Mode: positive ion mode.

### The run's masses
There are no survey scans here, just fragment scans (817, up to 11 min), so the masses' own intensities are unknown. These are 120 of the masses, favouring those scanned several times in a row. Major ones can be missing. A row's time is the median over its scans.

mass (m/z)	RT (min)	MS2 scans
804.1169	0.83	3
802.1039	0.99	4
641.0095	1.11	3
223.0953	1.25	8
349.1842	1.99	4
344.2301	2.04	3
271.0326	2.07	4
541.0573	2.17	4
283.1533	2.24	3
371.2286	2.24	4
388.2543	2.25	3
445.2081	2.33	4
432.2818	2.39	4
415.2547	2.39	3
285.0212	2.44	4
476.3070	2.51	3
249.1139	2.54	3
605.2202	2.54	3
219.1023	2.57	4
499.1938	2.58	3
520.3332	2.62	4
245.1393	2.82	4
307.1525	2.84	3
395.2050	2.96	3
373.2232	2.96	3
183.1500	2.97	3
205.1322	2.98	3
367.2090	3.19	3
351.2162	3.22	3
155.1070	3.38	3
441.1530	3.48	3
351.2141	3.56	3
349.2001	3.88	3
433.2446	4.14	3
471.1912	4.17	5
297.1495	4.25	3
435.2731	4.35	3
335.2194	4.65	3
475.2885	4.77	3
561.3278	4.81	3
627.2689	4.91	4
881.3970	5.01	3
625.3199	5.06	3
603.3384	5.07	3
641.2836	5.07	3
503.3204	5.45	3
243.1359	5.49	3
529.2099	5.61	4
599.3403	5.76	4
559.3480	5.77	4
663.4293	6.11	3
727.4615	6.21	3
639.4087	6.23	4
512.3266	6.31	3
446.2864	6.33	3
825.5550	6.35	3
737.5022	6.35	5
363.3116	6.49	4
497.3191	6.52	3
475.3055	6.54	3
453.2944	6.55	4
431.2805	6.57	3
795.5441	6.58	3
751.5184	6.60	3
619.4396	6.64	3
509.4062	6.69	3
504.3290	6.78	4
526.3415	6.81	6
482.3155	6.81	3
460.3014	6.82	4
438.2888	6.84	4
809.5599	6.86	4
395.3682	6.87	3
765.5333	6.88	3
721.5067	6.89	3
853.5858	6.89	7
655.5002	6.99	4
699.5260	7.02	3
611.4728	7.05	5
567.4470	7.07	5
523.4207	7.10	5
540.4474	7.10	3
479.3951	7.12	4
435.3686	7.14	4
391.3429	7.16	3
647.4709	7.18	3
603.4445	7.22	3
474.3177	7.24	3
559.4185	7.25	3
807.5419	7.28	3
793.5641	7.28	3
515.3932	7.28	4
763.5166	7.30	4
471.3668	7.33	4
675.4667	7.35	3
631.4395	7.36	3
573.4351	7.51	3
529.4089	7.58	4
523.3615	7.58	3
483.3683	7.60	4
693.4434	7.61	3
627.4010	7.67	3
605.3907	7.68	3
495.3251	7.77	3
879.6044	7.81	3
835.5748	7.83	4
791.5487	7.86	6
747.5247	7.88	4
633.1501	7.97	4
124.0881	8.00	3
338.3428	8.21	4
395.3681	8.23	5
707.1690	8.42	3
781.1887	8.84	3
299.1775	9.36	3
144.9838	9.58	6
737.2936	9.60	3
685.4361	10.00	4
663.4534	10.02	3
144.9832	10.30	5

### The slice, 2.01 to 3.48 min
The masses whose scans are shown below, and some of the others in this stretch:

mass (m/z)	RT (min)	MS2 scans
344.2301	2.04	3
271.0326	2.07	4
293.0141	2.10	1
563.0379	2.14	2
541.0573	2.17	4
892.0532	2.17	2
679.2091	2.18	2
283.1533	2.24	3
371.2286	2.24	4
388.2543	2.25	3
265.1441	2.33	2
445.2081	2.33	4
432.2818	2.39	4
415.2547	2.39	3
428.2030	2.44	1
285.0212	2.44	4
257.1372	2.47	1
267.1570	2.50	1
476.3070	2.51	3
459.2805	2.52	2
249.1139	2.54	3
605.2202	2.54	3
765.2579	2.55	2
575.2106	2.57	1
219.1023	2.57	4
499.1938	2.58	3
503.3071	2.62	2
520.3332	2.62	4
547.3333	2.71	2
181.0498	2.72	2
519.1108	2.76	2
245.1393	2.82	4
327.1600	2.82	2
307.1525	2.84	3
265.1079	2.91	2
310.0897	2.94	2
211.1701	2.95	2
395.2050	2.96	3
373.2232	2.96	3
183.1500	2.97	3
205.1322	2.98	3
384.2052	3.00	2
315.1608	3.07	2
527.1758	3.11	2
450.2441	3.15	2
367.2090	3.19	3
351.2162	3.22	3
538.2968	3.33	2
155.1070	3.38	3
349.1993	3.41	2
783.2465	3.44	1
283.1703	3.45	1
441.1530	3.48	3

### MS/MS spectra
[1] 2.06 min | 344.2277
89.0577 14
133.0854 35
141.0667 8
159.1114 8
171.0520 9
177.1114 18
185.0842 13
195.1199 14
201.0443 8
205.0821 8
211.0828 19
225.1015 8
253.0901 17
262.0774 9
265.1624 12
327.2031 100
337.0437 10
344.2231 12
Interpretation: Best ion formula, uncertain: C14H34NO8+. A better scan would help confirm this.

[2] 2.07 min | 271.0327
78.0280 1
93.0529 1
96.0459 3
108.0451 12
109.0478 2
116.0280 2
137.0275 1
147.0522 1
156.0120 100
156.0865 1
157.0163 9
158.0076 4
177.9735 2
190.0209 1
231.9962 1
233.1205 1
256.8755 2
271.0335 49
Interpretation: Composition C9H11N4O2S2+; not identified further. A better scan would help confirm this.
Peaks: m/z 108.0451 C6H6NO+; m/z 156.0120 C6H6NO2S+; m/z 271.0335 precursor

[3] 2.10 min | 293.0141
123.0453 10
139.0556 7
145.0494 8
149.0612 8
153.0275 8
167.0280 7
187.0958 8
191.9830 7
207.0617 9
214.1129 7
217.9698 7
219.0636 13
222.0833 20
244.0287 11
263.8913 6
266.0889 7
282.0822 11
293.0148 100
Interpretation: Composition C9H10N4NaO2S2+; not identified further. This ion alone may not settle the call.

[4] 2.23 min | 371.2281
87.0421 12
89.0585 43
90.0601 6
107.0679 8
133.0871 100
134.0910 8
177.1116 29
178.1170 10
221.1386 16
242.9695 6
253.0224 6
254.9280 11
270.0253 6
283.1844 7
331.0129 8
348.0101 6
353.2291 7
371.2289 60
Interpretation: Best ion formula, uncertain: C16H35O9+.

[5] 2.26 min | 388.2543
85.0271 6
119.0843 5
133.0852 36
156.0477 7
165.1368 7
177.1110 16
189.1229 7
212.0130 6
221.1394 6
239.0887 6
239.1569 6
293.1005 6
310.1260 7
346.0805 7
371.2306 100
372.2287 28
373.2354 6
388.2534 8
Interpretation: Best ion formula, uncertain: C16H38NO9+. A better scan would help confirm this.

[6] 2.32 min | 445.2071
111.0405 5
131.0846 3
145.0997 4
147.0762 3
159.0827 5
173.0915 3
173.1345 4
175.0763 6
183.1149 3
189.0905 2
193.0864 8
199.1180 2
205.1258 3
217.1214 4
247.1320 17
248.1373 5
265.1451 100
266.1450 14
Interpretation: Composition C21H33O10+; not identified further. A better scan would help confirm this.

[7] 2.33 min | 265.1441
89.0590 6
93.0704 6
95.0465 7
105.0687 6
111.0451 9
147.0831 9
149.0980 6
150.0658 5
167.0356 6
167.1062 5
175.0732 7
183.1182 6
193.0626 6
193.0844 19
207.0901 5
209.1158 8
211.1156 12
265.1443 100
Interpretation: Composition C15H21O4+; not identified further. A better scan would help confirm this.

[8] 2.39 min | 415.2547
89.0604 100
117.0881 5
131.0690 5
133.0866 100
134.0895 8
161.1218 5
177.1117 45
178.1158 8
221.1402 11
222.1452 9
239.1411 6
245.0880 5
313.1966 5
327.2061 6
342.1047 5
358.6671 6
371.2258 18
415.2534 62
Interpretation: Likely Nonaethylene glycol, OCCOCCOCCOCCOCCOCCOCCOCCOCCO (C18H38O10, [M+H]+). Likely class: Organooxygen compounds. A better scan would help confirm this.
Possible structures for C18H38O10 [M+H]+ (probability): Nonaethylene glycol, OCCOCCOCCOCCOCCOCCOCCOCCOCCO (0.89); other (0.11)
Peaks: m/z 89.0604 C4H9O2+; m/z 133.0866 C6H13O3+; m/z 177.1117 C8H17O4+; m/z 371.2258 C16H35O9+ (C2H4O lost); m/z 415.2534 precursor

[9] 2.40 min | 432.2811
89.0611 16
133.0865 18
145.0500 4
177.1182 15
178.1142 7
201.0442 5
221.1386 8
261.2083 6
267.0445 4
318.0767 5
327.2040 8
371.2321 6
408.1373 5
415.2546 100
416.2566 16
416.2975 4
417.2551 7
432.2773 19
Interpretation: Comes out with scan 8, and the two masses fit one molecule, C18H38O10, as [M+H]+ there and [M+NH4]+ here. The ion is then C18H42NO10+.
Peaks: m/z 133.0865 C6H13O3+; m/z 145.0500 C6H9O4+; m/z 221.1386 C10H21O5+; m/z 415.2546 C18H39O10+ (NH3 lost); m/z 432.2773 precursor

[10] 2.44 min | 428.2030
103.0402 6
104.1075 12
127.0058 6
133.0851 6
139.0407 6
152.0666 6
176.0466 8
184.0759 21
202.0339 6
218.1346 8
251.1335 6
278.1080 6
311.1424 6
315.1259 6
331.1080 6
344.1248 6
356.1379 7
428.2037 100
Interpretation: Best ion formula, uncertain: C17H35NO9P+. A better scan would help confirm this.

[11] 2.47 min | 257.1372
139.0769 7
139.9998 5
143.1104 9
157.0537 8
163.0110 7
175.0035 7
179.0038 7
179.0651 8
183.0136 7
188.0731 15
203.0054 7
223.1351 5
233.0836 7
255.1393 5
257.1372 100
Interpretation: Best ion formula, uncertain: C13H21O5+. A better scan would help confirm this.

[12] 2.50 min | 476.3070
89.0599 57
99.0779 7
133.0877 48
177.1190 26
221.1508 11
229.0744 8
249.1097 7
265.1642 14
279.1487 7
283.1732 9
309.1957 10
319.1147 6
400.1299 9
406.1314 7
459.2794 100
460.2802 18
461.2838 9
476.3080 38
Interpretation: Best ion formula, uncertain: C20H46NO11+.
Peaks: m/z 89.0599 C4H9O2+; m/z 459.2794 C20H43O11+ (NH3 lost); m/z 476.3080 precursor

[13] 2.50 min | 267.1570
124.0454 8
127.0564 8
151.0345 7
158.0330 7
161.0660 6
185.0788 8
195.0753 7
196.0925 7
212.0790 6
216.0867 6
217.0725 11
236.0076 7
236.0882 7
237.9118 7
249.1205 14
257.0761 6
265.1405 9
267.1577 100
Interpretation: Best ion formula, uncertain: C13H24NaO4+. A better scan would help confirm this.

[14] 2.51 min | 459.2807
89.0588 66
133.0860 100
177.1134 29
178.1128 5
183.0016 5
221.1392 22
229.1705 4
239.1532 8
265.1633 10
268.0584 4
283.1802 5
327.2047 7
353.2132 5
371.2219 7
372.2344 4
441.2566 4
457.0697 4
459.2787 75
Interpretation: Likely decaethylene glycol, OCCOCCOCCOCCOCCOCCOCCOCCOCCOCCO (C20H42O11, [M+H]+). A better scan would help confirm this.
Possible structures for C20H42O11 [M+H]+ (probability): decaethylene glycol, OCCOCCOCCOCCOCCOCCOCCOCCOCCOCCO (0.77); other (0.23)
Peaks: m/z 89.0588 C4H9O2+; m/z 133.0860 C6H13O3+; m/z 265.1633 C12H25O6+; m/z 459.2787 precursor

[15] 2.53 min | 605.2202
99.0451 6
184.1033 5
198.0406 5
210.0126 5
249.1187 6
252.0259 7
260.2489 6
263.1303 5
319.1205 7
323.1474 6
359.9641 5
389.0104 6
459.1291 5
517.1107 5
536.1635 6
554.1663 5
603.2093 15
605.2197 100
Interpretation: Best ion formula, uncertain: C28H38NaO13+. A better scan would help confirm this.

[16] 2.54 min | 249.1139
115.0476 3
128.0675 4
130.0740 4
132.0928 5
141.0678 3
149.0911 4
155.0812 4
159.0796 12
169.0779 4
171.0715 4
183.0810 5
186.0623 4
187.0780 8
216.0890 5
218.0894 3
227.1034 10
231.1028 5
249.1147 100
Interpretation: Neutral losses: H2O to 231.1028. Formula: undetermined. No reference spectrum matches.

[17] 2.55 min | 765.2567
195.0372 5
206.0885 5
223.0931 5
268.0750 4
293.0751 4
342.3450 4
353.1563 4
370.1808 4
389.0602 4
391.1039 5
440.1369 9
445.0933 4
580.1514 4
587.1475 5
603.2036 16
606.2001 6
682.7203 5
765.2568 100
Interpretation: Composition C34H46NaO18+; not identified further. A better scan would help confirm this.

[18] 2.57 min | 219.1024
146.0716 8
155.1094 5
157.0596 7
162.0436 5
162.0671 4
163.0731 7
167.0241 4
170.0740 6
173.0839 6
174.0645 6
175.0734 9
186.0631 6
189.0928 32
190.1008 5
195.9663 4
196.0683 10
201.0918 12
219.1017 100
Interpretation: Best ion formula, uncertain: C13H15O3+. A better scan would help confirm this.

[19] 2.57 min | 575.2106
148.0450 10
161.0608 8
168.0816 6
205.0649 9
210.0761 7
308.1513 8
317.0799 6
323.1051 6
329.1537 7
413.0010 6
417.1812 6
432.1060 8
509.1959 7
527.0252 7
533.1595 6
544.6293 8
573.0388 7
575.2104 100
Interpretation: Best ion formula, uncertain: C27H36NaO12+. A better scan would help confirm this.

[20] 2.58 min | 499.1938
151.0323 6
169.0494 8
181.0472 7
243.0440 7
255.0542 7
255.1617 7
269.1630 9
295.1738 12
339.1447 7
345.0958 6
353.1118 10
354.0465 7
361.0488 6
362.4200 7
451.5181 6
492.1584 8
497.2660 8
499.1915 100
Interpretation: Best ion formula, uncertain: C25H32NaO9+. A better scan would help confirm this.

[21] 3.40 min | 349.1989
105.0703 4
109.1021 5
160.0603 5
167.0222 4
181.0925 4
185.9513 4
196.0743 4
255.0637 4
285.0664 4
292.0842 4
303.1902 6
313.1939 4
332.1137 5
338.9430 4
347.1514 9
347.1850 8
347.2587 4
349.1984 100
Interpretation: Best ion formula, uncertain: C20H29O5+. A better scan would help confirm this.

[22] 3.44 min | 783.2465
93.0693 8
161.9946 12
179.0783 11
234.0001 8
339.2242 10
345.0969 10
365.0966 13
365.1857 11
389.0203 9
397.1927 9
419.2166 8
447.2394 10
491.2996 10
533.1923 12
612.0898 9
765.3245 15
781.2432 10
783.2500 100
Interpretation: Composition C37H44NaO17+; not identified further. This ion alone may not settle the call.

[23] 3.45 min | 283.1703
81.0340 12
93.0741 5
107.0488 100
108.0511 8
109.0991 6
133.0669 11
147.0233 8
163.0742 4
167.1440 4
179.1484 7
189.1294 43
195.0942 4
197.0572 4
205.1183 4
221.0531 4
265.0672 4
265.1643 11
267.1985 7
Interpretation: Best ion formula, uncertain: C19H23O2+. A better scan would help confirm this.
Possible structures (probability): 4-[1-(4-hydroxyphenyl)-3-methylcyclohexyl]phenol, CC1CCCC(c2ccc(O)cc2)(c2ccc(O)cc2)C1 as [M+H]+ (0.04); Centrolobol, Oc1ccc(CCCCC(O)CCc2ccc(O)cc2)cc1 as [M+H-H2O]+ (0.03); 4-[1-(4-hydroxyphenyl)-4-methylcyclohexyl]phenol, CC1CCC(c2ccc(O)cc2)(c2ccc(O)cc2)CC1 as [M+H]+ (0.03); other (0.90)
Peaks: m/z 81.0340 C5H5O+; m/z 107.0488 C7H7O+

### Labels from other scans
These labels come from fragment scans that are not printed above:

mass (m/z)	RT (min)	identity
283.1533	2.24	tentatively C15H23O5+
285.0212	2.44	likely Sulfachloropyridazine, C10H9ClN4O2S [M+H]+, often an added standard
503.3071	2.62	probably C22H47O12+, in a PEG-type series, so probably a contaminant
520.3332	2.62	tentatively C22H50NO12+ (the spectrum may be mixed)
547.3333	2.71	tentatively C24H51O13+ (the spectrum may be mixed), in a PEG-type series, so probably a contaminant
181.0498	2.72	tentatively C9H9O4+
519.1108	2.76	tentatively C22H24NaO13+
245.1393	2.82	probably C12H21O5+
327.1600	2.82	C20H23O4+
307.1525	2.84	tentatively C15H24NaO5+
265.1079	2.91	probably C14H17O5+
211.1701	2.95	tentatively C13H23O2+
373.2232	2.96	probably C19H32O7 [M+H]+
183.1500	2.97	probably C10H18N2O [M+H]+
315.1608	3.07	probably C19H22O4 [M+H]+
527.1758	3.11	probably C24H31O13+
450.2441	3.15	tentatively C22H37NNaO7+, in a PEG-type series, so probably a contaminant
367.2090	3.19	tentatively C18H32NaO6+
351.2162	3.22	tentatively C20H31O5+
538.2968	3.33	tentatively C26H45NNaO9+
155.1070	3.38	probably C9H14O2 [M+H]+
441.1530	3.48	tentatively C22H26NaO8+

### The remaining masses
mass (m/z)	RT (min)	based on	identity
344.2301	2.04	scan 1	tentatively C14H34NO8+
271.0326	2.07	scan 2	probably C9H11N4O2S2+
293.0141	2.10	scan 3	probably C9H10N4NaO2S2+
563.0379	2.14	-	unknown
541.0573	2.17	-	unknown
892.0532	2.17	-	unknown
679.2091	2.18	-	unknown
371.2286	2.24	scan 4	tentatively C16H35O9+, in a PEG-type series, so probably a contaminant
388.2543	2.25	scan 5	tentatively C16H38NO9+
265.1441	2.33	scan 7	probably C15H21O4+
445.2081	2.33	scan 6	probably C21H33O10+
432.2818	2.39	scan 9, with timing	probably [M+NH4]+ of the molecule that gives 415.2547 (likely Nonaethylene glycol), usually a lab contaminant
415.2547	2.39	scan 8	likely Nonaethylene glycol, C18H38O10 [M+H]+, usually a lab contaminant
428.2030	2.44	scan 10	tentatively C17H35NO9P+
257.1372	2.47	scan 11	tentatively C13H21O5+
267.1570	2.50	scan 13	tentatively C13H24NaO4+
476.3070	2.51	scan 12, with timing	probably [M+NH4]+ of the molecule that gives 459.2805 (likely decaethylene glycol), usually a lab contaminant
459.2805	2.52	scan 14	likely decaethylene glycol, C20H42O11 [M+H]+, usually a lab contaminant
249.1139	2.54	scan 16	unknown
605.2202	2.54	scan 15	tentatively C28H38NaO13+
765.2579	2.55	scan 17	probably C34H46NaO18+
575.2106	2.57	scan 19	tentatively C27H36NaO12+
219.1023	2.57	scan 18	tentatively C13H15O3+
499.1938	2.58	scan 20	tentatively C25H32NaO9+
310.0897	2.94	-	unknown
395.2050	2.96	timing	probably [M+Na]+ of the molecule that gives 373.2232 (C19H32O7)
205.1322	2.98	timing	probably [M+Na]+ of the molecule that gives 183.1500 (C10H18N2O)
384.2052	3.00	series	probably a PEG-type polymer or detergent, one of a series 44.026 Da apart in neutral mass
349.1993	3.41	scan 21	tentatively C20H29O5+
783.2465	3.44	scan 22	probably C37H44NaO17+
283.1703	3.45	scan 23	tentatively C19H23O2+

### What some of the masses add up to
- At 2.39 min, 2 masses probably come from one molecule, likely Nonaethylene glycol (C18H38O10), usually a lab contaminant: 415.2547 [M+H]+ and 432.2818 [M+NH4]+.
- At 2.52 min, 2 masses probably come from one molecule, likely decaethylene glycol (C20H42O11), usually a lab contaminant: 459.2805 [M+H]+ and 476.3070 [M+NH4]+.
- At 2.96 min, 2 masses probably come from one molecule, C19H32O7: 373.2232 [M+H]+ and 395.2050 [M+Na]+.
- At 2.97 min, 2 masses probably come from one molecule, C10H18N2O: 183.1500 [M+H]+ and 205.1322 [M+Na]+.